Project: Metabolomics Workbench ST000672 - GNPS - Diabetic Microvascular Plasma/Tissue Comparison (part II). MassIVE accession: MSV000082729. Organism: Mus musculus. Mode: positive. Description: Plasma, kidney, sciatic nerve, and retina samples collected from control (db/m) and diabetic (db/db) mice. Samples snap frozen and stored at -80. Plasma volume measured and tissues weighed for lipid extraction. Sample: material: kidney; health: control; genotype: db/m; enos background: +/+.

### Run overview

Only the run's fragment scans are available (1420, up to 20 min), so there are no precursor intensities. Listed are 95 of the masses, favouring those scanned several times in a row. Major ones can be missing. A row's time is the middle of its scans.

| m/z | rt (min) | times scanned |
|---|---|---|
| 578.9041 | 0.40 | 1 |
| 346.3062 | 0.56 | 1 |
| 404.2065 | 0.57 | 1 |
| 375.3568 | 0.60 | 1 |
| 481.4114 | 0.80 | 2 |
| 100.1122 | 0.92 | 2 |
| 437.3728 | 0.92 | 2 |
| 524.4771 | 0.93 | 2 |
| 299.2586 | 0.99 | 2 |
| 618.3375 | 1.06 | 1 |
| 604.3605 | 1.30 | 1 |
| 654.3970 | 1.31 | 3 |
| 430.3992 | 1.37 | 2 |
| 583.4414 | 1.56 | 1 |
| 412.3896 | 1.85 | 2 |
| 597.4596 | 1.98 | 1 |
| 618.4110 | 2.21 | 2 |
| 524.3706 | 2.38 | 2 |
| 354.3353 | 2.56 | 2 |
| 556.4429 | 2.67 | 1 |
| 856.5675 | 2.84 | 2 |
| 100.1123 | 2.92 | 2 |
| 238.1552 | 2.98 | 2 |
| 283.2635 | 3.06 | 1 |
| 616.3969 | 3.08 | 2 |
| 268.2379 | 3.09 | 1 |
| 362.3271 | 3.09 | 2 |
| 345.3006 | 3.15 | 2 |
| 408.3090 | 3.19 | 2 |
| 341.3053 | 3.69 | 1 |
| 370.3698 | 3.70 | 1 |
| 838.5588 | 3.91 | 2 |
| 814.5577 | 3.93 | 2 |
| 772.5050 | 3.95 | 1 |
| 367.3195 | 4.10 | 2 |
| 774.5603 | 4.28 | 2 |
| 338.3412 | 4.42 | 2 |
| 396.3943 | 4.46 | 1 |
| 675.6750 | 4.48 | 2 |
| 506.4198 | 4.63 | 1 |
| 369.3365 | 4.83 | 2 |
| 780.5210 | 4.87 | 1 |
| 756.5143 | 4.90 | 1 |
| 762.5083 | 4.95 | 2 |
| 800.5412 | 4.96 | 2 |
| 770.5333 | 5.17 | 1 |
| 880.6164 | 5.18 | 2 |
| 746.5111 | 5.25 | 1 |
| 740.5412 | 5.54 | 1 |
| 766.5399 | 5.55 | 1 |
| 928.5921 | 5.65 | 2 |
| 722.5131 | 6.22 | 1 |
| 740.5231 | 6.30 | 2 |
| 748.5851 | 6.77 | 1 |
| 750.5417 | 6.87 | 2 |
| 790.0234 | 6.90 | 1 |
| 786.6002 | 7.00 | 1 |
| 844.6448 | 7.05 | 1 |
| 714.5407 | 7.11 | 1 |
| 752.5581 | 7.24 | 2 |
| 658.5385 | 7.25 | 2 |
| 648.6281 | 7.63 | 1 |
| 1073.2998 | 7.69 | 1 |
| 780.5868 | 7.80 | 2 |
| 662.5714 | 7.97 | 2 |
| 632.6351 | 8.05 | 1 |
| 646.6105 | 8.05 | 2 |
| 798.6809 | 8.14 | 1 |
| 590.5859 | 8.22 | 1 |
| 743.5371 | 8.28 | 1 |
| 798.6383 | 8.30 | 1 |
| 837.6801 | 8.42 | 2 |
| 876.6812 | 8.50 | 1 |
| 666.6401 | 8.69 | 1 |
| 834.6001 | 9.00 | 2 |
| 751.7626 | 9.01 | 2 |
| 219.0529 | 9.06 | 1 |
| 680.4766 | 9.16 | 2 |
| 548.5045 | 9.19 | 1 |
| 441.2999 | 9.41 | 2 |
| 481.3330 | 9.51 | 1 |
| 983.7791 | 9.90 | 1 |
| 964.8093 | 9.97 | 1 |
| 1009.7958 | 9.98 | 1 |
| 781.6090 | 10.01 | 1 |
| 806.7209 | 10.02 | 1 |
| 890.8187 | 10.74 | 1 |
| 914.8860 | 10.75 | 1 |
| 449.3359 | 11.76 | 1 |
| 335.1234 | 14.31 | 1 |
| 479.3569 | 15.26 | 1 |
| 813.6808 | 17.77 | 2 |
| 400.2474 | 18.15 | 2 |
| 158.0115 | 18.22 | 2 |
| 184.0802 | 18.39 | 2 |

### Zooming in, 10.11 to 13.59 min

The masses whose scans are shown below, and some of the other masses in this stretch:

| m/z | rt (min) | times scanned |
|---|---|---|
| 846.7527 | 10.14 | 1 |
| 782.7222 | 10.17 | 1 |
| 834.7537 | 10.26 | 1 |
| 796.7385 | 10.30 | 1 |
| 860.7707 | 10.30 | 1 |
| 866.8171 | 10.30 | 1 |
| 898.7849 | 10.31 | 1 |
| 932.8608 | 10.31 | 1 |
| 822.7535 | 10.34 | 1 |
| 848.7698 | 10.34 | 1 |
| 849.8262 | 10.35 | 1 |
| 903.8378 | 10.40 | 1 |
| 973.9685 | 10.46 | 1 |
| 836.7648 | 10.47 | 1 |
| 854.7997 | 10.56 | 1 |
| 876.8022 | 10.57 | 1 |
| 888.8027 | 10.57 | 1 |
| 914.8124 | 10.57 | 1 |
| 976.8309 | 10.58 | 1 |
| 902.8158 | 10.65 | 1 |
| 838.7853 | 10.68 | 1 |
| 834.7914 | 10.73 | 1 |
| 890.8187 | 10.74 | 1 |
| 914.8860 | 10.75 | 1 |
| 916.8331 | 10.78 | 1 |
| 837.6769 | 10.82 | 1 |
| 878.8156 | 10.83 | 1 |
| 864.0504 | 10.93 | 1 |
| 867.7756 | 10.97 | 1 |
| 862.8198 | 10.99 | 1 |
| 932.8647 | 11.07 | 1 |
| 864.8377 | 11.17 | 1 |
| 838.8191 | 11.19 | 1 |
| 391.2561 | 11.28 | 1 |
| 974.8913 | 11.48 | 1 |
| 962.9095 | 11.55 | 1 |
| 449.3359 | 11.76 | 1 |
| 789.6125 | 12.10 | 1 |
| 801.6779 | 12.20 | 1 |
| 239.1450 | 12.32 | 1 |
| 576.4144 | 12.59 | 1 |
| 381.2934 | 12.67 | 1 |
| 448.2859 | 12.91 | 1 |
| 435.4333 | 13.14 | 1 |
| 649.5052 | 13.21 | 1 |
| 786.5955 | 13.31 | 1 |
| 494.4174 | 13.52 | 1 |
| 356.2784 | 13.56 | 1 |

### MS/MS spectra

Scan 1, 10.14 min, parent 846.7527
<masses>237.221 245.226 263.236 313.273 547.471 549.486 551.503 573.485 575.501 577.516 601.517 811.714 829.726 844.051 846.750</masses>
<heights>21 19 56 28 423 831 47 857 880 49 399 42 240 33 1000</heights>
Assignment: Level 3: TG 50:3 | C53H96O6 | [M+NH4]+.
Assigned peaks:
  263.236 = C18H31O+
  547.471 = C35H63O4+
  549.486 = C35H65O4+
  551.503 = C35H67O4+
  573.485 = C37H65O4+
  575.501 = C37H67O4+
  601.517 = C39H69O4+
  829.726 = C53H97O6+ (NH3 lost)
  846.750 = C53H100NO6+ (precursor)

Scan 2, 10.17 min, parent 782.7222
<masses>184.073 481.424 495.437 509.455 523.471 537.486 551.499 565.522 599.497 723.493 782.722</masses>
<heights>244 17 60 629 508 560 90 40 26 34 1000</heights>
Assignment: triacylglycerol; TG 45:0; C48H92O6; [M+NH4]+.
Assigned peaks:
  509.455 = C32H61O4+
  523.471 = C33H63O4+
  537.486 = C34H65O4+
  565.522 = C36H69O4+
  782.722 = C48H96NO6+ (precursor)

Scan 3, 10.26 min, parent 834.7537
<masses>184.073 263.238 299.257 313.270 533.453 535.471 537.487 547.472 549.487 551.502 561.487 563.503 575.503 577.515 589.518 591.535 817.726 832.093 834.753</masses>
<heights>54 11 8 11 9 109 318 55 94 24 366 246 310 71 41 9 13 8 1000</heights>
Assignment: Level 3: TG 49:2 | C52H96O6 | [M+NH4]+. Only the total of carbons and double bonds is known.
Assigned peaks:
  535.471 = C34H63O4+
  537.487 = C34H65O4+
  547.472 = C35H63O4+
  549.487 = C35H65O4+
  551.502 = C35H67O4+
  561.487 = C36H65O4+
  563.503 = C36H67O4+
  575.503 = C37H67O4+
  589.518 = C38H69O4+
  834.753 = C52H100NO6+ (precursor)

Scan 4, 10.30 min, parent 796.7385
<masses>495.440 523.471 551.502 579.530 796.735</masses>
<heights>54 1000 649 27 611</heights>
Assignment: Lipid: TG 46:0 (C49H94O6, [M+NH4]+).
Assigned peaks:
  495.440 = C31H59O4+
  523.471 = C33H63O4+
  551.502 = C35H67O4+
  796.735 = C49H98NO6+ (precursor)

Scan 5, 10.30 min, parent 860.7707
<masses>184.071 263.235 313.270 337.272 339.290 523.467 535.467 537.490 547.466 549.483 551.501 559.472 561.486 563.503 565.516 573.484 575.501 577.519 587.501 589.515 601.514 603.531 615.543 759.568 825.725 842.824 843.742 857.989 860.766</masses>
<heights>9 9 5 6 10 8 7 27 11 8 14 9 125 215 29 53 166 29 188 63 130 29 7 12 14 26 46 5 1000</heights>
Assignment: triacylglycerol; TG 51:3; C54H98O6; [M+NH4]+.
Assigned peaks:
  339.290 = C21H39O3+
  537.490 = C34H65O4+
  551.501 = C35H67O4+
  559.472 = C36H63O4+
  561.486 = C36H65O4+
  563.503 = C36H67O4+
  575.501 = C37H67O4+
  577.519 = C37H69O4+
  587.501 = C38H67O4+
  843.742 = C54H99O6+ (NH3 lost)
  860.766 = C54H102NO6+ (precursor)

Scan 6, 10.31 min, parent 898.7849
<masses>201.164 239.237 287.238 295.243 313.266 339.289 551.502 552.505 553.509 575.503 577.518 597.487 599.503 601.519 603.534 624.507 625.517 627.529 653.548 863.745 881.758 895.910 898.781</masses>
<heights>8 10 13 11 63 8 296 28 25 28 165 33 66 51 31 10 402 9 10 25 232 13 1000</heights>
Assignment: Level 3: TG 54:5 | C57H100O6 | [M+NH4]+.
Assigned peaks:
  551.502 = C35H67O4+
  575.503 = C37H67O4+
  577.518 = C37H69O4+
  597.487 = C39H65O4+
  599.503 = C39H67O4+
  601.519 = C39H69O4+
  603.534 = C39H71O4+
  625.517 = C41H69O4+
  863.745 = C57H99O5+ (H2O + NH3 lost)
  881.758 = C57H101O6+ (NH3 lost)
  898.781 = C57H104NO6+ (precursor)

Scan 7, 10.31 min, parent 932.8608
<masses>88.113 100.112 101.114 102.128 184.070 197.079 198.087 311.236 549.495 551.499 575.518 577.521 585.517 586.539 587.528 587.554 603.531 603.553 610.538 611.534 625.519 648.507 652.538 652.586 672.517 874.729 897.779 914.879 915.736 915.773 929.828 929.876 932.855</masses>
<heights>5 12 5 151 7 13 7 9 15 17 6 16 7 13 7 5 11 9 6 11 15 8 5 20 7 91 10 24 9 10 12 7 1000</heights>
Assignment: Low-mass fragments fit 102.128 C6H16N+, 100.112 C6H14N+. No formula scored well. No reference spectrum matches.

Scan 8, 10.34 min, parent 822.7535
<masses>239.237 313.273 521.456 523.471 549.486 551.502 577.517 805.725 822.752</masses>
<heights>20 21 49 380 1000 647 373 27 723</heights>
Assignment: [M+NH4]+ of TG 48:1, C51H96O6 (rule-based lipid annotation).
Assigned peaks:
  521.456 = C33H61O4+
  523.471 = C33H63O4+
  549.486 = C35H65O4+
  551.502 = C35H67O4+
  577.517 = C37H69O4+
  822.752 = C51H100NO6+ (precursor)

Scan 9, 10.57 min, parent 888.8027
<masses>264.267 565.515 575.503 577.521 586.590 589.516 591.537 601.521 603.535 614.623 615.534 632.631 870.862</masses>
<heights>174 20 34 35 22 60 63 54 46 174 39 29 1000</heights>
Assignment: Ion formula C56H106NO6+; adduct and structure open.

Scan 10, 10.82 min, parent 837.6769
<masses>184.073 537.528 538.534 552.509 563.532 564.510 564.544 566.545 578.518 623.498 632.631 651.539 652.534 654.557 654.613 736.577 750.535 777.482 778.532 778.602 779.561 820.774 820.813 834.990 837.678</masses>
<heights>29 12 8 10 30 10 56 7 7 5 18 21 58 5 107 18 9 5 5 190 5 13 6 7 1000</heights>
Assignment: Ion formula C47H95N2NaO6P+; adduct and structure open. Confidence 0.96.
Assigned peaks:
  538.534 = C36H69NNa+
  837.678 = C47H95N2NaO6P+ (precursor)

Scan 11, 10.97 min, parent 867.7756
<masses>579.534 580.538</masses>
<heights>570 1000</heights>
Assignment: Ion formula C55H104NaO5+; adduct and structure open. This ion alone may not settle the call.

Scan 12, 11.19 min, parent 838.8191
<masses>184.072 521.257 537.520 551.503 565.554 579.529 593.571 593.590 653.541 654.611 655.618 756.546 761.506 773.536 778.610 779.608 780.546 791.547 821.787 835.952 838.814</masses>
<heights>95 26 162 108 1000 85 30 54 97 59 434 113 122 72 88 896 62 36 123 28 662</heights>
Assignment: Ion formula C53H108NO5+; adduct and structure open. A better scan would help confirm this.

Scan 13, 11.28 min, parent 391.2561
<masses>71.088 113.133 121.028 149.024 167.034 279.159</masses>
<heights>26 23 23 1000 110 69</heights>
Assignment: Ranked ion formulas (unconfirmed): C22H35N2O4+ 0.13. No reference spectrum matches.

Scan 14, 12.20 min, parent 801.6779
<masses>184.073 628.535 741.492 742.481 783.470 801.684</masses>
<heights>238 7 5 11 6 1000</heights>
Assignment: Likely formula C46H93N2O6P ([M+H]+, ion C46H94N2O6P+). Confidence 0.79.

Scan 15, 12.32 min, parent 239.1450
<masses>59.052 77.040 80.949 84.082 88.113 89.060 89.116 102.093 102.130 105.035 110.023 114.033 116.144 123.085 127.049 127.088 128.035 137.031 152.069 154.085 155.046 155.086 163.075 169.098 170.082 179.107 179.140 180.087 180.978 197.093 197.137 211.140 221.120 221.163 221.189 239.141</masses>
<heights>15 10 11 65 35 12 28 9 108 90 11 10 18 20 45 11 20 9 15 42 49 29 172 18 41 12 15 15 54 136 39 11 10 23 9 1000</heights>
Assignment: Low-mass fragments fit 155.086 C12H11+, 116.144 C7H18N+, 88.113 C5H14N+. No formula scored well. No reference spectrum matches.

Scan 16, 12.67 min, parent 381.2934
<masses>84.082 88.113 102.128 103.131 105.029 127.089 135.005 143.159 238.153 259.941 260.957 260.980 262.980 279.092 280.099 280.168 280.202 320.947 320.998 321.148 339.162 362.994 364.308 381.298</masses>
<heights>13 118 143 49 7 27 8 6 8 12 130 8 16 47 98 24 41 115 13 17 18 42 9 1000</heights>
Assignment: Low-mass fragments fit 102.128 C6H16N+, 88.113 C5H14N+, 84.082 C5H10N+. No formula scored well. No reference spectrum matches.

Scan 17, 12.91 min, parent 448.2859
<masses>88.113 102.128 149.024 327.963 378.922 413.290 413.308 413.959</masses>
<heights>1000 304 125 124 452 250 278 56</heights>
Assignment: Low-mass fragments fit 102.128 C6H16N+, 88.113 C5H14N+. No formula scored well. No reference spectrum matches.

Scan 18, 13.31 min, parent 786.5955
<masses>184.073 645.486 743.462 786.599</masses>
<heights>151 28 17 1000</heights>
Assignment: Tentative composition C44H85NO8P+. Confidence 0.82. Likely class: Glycerophospholipids.
Assigned peaks:
  645.486 = C36H70O7P+
  786.599 = C44H85NO8P+ (precursor)

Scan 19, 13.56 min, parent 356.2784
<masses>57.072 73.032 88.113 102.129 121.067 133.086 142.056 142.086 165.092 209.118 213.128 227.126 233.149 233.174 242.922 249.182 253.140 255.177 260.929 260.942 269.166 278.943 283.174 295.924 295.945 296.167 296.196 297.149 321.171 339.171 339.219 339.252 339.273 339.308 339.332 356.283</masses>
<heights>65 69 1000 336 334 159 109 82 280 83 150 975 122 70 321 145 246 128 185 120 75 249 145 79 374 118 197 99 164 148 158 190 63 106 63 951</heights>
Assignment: Tentative composition C20H38NO4+. The call may need more than this one scan.

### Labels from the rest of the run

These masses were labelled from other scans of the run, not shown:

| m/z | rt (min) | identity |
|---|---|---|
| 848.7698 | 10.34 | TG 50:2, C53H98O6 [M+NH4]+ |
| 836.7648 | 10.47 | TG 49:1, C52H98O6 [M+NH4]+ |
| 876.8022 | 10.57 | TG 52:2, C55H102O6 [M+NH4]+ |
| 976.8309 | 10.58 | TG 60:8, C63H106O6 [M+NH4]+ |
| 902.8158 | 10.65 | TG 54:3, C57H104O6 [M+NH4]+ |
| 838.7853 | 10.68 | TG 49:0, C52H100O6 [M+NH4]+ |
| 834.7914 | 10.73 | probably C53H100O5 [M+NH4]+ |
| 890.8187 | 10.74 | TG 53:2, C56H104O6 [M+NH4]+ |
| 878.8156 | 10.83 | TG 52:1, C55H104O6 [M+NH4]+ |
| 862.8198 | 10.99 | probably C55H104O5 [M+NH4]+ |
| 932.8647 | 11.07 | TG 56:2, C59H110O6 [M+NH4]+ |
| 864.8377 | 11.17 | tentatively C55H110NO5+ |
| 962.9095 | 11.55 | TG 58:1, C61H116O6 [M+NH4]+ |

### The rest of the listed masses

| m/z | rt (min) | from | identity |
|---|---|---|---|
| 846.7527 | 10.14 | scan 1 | TG 50:3, C53H96O6 [M+NH4]+ |
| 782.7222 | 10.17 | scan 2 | TG 45:0, C48H92O6 [M+NH4]+ |
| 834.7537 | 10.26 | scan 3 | TG 49:2, C52H96O6 [M+NH4]+ |
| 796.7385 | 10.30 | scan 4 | TG 46:0, C49H94O6 [M+NH4]+ |
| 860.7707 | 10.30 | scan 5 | TG 51:3, C54H98O6 [M+NH4]+ |
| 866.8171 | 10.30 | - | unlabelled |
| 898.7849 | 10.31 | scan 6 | TG 54:5, C57H100O6 [M+NH4]+ |
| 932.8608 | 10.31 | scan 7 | unlabelled |
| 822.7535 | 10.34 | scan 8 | TG 48:1, C51H96O6 [M+NH4]+ |
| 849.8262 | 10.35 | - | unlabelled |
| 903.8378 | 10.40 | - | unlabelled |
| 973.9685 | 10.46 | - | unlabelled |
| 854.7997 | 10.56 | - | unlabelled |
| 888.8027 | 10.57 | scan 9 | probably C56H106NO6+ |
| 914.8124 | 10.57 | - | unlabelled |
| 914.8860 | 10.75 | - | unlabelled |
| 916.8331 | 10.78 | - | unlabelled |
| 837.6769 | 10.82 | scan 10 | C47H95N2NaO6P+ |
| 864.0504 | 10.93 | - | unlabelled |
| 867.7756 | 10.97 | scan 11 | probably C55H104NaO5+ |
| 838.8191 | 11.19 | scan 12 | probably C53H108NO5+ |
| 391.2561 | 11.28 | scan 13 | unlabelled |
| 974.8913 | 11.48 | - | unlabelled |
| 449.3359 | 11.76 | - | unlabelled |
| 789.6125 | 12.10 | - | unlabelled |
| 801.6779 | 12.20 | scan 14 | probably C46H93N2O6P [M+H]+ |
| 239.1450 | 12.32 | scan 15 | unlabelled |
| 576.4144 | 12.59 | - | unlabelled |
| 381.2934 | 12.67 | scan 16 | unlabelled |
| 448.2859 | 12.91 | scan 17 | unlabelled |
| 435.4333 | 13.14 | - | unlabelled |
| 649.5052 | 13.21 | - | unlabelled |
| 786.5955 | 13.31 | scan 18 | tentatively C44H85NO8P+ |
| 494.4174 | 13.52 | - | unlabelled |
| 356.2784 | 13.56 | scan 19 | tentatively C20H38NO4+ |